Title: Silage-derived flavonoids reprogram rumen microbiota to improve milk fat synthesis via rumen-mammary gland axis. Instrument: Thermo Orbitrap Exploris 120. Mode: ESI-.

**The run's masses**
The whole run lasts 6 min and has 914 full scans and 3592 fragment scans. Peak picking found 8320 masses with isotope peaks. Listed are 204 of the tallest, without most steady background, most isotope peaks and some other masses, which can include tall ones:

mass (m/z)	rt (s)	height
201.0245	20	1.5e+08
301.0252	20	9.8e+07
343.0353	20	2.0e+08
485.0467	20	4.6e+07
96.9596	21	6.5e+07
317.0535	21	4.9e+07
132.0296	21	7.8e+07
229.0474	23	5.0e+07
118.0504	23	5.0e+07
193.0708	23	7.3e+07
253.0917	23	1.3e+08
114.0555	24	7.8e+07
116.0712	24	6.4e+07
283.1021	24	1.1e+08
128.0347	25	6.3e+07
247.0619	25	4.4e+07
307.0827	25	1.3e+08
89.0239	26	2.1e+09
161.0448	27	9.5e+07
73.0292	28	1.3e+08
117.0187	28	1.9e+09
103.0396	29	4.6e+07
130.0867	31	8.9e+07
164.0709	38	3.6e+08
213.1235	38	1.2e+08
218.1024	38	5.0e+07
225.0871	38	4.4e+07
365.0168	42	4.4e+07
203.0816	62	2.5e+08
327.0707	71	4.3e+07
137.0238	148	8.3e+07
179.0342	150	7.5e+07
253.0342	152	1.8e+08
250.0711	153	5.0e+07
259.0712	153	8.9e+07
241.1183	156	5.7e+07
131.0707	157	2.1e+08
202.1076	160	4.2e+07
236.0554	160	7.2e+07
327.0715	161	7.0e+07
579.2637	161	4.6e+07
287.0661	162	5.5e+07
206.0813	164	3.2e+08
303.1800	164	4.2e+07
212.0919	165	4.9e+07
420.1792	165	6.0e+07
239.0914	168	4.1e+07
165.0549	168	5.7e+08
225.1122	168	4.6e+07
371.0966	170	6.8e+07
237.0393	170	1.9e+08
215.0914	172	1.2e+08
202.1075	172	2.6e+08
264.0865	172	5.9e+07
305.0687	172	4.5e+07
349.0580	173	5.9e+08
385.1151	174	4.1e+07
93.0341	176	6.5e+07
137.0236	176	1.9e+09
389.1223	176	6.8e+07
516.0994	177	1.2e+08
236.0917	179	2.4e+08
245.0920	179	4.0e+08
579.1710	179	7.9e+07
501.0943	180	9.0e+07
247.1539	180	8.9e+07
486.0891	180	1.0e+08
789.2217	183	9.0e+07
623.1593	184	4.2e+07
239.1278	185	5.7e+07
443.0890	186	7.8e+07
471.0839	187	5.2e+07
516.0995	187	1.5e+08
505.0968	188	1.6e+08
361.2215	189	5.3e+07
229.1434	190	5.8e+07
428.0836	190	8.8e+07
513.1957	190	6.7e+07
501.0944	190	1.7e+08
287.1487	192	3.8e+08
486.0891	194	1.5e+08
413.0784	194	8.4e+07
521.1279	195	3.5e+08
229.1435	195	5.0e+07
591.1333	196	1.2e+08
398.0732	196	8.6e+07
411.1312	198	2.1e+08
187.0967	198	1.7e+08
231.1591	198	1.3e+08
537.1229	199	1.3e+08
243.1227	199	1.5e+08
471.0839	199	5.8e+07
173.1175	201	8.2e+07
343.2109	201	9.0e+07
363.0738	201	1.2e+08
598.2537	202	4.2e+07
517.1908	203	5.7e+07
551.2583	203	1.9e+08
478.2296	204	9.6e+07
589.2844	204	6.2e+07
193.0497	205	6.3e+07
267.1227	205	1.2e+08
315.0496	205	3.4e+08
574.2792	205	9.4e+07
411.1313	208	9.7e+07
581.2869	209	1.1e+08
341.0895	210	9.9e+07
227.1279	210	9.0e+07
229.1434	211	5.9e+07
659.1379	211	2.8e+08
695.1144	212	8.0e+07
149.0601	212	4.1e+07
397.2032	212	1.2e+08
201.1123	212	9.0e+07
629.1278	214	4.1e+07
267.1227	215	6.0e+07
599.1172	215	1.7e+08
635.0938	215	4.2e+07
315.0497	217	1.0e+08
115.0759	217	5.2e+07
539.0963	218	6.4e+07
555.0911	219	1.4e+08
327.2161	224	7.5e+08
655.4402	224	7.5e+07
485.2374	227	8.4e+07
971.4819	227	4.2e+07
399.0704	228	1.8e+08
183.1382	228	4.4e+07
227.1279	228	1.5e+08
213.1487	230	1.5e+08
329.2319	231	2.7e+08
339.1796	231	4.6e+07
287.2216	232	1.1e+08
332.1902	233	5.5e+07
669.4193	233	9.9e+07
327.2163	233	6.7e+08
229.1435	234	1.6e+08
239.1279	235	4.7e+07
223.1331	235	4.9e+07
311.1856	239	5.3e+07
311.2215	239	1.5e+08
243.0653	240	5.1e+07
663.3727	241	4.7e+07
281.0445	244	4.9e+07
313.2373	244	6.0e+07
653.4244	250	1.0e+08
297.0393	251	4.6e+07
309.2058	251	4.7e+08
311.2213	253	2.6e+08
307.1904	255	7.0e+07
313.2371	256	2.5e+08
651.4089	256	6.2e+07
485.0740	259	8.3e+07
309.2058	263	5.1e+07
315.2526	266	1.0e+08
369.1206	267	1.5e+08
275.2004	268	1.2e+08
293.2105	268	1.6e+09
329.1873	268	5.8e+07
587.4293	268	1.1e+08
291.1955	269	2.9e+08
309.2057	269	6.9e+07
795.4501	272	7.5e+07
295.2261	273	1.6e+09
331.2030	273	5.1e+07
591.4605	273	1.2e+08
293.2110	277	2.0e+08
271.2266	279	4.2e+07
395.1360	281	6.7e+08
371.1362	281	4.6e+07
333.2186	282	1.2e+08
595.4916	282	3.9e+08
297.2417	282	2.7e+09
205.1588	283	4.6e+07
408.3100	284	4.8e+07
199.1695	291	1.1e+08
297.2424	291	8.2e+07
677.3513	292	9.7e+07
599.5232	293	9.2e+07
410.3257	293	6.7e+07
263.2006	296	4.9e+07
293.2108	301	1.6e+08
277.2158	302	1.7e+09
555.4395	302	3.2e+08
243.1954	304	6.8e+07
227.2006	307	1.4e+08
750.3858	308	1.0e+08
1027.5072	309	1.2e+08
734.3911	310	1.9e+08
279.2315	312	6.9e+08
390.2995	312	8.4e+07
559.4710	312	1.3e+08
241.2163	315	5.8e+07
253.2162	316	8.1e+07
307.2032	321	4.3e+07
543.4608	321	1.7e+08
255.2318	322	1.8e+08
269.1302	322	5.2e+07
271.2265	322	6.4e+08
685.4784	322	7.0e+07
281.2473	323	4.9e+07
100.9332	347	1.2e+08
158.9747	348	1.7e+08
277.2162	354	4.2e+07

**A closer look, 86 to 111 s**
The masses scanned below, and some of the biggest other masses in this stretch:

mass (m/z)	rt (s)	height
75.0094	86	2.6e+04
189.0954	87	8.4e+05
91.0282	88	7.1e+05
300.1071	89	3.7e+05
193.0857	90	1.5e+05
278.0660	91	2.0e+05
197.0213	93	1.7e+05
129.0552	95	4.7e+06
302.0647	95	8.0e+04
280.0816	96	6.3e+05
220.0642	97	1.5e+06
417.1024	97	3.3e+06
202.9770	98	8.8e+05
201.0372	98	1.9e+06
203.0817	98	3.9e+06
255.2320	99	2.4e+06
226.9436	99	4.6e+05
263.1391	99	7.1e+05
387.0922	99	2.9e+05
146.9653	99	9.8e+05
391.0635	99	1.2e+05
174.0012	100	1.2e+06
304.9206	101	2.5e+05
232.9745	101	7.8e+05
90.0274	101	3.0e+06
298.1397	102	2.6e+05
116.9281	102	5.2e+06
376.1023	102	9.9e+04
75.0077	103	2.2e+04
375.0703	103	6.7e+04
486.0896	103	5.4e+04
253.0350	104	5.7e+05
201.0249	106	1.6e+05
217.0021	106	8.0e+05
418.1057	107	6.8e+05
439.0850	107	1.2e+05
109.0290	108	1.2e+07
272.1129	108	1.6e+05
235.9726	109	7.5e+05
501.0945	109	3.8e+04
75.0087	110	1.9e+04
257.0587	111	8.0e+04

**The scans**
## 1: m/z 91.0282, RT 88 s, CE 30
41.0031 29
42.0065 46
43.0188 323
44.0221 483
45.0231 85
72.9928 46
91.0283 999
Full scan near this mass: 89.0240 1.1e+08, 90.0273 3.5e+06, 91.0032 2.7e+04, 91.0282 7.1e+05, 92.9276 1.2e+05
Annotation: Small ions: 43.0188 C2H3O-.

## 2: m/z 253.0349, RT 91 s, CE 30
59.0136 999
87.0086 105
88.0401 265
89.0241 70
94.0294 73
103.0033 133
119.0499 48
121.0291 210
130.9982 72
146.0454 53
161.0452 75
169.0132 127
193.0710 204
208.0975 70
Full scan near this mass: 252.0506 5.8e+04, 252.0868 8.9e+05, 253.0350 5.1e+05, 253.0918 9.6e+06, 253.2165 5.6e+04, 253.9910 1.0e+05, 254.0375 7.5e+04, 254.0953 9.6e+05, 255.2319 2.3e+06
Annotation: Small ions: 146.0454 C5H8NO4-, 103.0033 C3H3O4-, 94.0294 C5H4NO-, 89.0241 C3H5O3-, 88.0401 C3H6NO2-, 87.0086 C3H3O3-, 59.0136 C2H3O2-. Tentative formulas, best first: C11H9O7- 0.17. The spectrum may be mixed.

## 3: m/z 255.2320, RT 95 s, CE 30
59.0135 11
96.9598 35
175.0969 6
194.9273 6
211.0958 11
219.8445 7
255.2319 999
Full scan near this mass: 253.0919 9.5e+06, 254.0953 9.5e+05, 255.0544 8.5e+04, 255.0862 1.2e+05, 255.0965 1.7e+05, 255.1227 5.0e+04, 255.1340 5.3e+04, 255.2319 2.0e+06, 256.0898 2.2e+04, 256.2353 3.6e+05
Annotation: Likely formula C16H32O2 ([M-H]-, ion C16H31O2-).

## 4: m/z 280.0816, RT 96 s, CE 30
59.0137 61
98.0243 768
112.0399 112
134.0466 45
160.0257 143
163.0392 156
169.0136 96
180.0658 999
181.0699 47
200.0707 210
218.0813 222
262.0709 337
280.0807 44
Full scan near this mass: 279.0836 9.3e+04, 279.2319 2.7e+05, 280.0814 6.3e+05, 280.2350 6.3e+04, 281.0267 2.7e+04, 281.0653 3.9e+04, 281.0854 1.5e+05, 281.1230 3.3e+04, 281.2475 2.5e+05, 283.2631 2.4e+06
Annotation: Tentatively O=C(O)CCC(=O)NC(Cc1ccc(O)cc1)C(=O)O or a related isomer (C13H15NO6, [M-H]-). Confidence 0.53.
Ranked candidates for C13H15NO6 [M-H]-: O=C(O)CCC(=O)NC(Cc1ccc(O)cc1)C(=O)O 0.42; not listed 0.58
Assigned peaks: 59.0137 C2H3O2-; 98.0243 C4H4NO2-; 112.0399 C5H6NO2-; 163.0392 C9H7O3-; 169.0136 C7H5O5-; 180.0658 C9H10NO3-; 200.0707 C12H10NO2-; 218.0813 C12H12NO3-; 262.0709 C13H12NO5-; 280.0807 C13H14NO6- (precursor)

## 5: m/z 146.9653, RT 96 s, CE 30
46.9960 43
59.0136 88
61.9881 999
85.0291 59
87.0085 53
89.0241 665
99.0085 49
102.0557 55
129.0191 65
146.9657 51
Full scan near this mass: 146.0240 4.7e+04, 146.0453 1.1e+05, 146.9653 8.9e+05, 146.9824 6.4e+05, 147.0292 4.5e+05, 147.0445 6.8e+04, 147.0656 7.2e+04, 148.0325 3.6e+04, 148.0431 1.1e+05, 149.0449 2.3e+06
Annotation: Unassigned. The spectrum may be mixed.

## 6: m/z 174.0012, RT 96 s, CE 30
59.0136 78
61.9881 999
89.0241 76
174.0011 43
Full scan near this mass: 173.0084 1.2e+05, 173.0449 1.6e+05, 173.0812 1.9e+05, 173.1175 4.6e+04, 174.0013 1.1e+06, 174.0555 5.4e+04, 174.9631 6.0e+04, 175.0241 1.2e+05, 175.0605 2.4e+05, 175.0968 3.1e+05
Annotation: Not annotated.

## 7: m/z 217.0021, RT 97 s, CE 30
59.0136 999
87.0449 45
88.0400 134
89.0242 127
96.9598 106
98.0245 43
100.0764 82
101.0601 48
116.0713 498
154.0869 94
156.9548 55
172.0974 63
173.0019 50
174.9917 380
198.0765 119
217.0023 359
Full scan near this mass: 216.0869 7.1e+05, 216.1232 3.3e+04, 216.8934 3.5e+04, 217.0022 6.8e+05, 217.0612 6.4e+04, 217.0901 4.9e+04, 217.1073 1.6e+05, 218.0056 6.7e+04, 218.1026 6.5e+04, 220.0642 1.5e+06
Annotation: Precursor loses C2H2O to 174.9917. Small ions: 89.0242 C3H5O3-, 59.0136 C2H3O2-.

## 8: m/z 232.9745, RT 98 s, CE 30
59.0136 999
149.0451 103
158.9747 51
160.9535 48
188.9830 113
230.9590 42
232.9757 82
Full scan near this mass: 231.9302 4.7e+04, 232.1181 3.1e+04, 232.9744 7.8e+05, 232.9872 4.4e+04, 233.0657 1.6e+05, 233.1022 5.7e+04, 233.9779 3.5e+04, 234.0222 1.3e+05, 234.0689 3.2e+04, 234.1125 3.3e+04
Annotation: Tentative formulas, best first: C7H5O7S- 0.55. The first would be C7H6O7S as [M-H]-. If C7H5O7S-: assigned product ions: 160.9535 C4HO5S-, 158.9747 C5H3O4S-.

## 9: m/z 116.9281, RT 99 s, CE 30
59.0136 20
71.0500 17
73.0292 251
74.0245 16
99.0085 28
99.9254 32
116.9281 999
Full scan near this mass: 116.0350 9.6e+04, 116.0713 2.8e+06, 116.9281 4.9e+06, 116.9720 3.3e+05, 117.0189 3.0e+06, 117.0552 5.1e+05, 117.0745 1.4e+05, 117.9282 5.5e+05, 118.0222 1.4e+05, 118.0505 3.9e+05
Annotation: Not annotated.

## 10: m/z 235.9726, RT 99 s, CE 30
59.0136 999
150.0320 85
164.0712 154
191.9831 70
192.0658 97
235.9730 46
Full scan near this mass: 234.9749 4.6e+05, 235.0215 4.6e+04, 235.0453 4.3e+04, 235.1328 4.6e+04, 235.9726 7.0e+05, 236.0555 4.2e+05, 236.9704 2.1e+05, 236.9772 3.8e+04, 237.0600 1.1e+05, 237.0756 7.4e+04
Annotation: Likely salt cluster ion: C4H8NO6PK-. Confidence 0.97.

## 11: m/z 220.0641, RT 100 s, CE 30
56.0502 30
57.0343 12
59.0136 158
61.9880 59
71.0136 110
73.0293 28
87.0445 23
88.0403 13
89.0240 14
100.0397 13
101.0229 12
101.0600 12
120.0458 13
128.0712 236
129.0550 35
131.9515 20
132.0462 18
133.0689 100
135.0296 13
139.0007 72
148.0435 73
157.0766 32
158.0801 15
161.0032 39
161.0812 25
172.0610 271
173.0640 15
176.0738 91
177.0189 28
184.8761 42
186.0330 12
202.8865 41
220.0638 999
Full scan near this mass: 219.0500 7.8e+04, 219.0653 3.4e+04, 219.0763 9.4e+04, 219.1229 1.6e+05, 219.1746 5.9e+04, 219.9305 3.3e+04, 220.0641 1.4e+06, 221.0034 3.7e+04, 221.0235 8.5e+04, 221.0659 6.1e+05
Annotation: Precursor loses CO2 to 176.0738, CH4S to 172.0610. Small ions: 172.0610 C7H10NO4-, 161.0812 C7H13O4-, 157.0766 C10H9N2-, 129.0550 C6H9O3-, 128.0712 C6H10NO2-, 89.0240 C3H5O3-, 87.0445 C4H7O2-, 73.0293 C3H5O2-, 71.0136 C3H3O2-, 59.0136 C2H3O2-, 56.0502 C3H6N-.

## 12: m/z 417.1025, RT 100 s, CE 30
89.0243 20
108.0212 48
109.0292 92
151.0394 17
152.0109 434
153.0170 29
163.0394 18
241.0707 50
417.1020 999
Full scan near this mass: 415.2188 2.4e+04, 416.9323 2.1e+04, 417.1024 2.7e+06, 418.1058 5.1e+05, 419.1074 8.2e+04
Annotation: Tentatively O=C(O)c1cc(OC2OCC(O)C(O)C2OC2OCC(O)(CO)C2O)ccc1O or a related isomer (C17H22O12, [M-H]-). Confidence 0.52.
Ranked candidates for C17H22O12 [M-H]-: O=C(O)c1cc(OC2OCC(O)C(O)C2OC2OCC(O)(CO)C2O)ccc1O 0.30; not listed 0.70
Assigned peaks: 89.0243 C3H5O3-; 108.0212 C6H4O2-•; 109.0292 C6H5O2-; 151.0394 C8H7O3-; 152.0109 C7H4O4-•; 163.0394 C9H7O3-; 241.0707 C11H13O6-; 417.1020 C17H21O12- (precursor)

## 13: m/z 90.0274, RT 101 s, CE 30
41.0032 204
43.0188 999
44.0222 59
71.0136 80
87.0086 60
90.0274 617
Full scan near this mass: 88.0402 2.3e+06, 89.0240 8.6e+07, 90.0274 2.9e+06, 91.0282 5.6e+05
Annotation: The ion is C3H5O3-. What was isolated is the M+1 isotope of that ion. Confidence 0.98.

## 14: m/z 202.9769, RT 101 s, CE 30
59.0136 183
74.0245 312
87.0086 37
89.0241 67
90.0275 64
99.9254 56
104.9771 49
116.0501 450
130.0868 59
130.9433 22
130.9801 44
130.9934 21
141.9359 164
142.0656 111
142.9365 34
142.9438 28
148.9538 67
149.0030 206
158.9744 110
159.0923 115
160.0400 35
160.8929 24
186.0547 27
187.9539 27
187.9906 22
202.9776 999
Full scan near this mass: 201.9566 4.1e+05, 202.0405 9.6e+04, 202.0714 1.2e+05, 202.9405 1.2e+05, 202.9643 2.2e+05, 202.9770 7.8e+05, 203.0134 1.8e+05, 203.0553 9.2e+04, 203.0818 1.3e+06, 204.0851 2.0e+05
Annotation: Small ions: 87.0086 C3H3O3-. The spectrum may be mixed.

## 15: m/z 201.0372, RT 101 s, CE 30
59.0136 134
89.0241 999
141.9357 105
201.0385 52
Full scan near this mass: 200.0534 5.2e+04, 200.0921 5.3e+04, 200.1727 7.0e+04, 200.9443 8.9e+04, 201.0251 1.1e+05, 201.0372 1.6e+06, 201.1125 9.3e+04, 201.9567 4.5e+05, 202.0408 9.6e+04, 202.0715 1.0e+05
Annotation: Likely formula C6H12O6 ([M+Na-2H]-, ion C6H10NaO6-). This ion alone may not settle the call. Confidence 0.79.
Assigned peaks: 59.0136 C2H3O2-; 89.0241 C3H5O3-; 201.0385 C6H10NaO6- (precursor)

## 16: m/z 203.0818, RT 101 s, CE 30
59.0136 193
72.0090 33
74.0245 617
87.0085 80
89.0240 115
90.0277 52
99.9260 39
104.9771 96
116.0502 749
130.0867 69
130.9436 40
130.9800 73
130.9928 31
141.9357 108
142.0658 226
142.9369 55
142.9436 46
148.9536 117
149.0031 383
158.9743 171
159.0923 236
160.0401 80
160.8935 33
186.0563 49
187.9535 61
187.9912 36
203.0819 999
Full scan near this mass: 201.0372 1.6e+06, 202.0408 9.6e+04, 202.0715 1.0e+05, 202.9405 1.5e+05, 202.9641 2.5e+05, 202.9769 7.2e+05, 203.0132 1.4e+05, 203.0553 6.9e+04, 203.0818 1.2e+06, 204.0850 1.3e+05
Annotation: Tentatively Tryptophan, NC(Cc1c[nH]c2ccccc12)C(=O)O (C11H12N2O2, [M-H]-). Confidence 0.63. The spectrum may be mixed.
Ranked candidates for C11H12N2O2 [M-H]-: Tryptophan, NC(Cc1c[nH]c2ccccc12)C(=O)O 0.63; not listed 0.37
Assigned peaks: 59.0136 C2H3O2-; 72.0090 C2H2NO2-; 74.0245 C2H4NO2-; 116.0502 C8H6N-; 142.0658 C10H8N-; 159.0923 C10H11N2-; 160.0401 C9H6NO2-; 186.0563 C11H8NO2-; 203.0819 C11H11N2O2- (precursor)

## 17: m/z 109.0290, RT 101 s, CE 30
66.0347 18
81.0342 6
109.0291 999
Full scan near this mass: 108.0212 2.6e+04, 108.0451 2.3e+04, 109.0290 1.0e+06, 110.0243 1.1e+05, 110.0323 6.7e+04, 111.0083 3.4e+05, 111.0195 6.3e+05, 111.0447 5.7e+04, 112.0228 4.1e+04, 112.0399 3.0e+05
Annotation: Likely formula C6H6O2 ([M-H]-, ion C6H5O2-).

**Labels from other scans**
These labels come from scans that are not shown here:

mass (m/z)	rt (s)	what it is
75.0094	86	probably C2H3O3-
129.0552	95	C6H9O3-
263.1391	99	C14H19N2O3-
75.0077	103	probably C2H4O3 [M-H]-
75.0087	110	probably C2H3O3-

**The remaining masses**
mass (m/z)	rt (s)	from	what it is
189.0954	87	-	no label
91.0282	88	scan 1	no label
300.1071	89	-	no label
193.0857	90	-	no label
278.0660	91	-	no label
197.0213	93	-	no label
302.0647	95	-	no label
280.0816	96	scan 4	tentatively O=C(O)CCC(=O)NC(Cc1ccc(O)cc1)C(=O)O or an isomer, C13H15NO6 [M-H]-
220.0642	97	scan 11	no label
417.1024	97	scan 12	tentatively O=C(O)c1cc(OC2OCC(O)C(O)C2OC2OCC(O)(CO)C2O)ccc1O or an isomer, C17H22O12 [M-H]-
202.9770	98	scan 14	no label
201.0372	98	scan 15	probably C6H12O6 [M+Na-2H]-
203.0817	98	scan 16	tentatively Tryptophan, C11H12N2O2 [M-H]- (the spectrum may be mixed)
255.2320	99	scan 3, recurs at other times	probably C16H32O2 [M-H]- (perhaps background, or a peak's tail)
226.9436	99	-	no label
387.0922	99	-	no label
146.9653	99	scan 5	no label
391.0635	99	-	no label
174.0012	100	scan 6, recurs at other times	no label (perhaps background, or a peak's tail)
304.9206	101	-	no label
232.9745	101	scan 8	no label
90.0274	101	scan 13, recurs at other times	perhaps an isotope peak of C3H5O3- (perhaps background, or a peak's tail)
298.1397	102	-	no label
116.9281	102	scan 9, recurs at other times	no label (perhaps background, or a peak's tail)
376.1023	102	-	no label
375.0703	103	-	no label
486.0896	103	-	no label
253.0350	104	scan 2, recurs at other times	no label (perhaps background, or a peak's tail)
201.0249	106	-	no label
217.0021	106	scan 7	no label
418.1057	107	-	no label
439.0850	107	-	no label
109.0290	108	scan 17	probably C6H6O2 [M-H]-
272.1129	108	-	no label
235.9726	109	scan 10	probably a salt cluster ion
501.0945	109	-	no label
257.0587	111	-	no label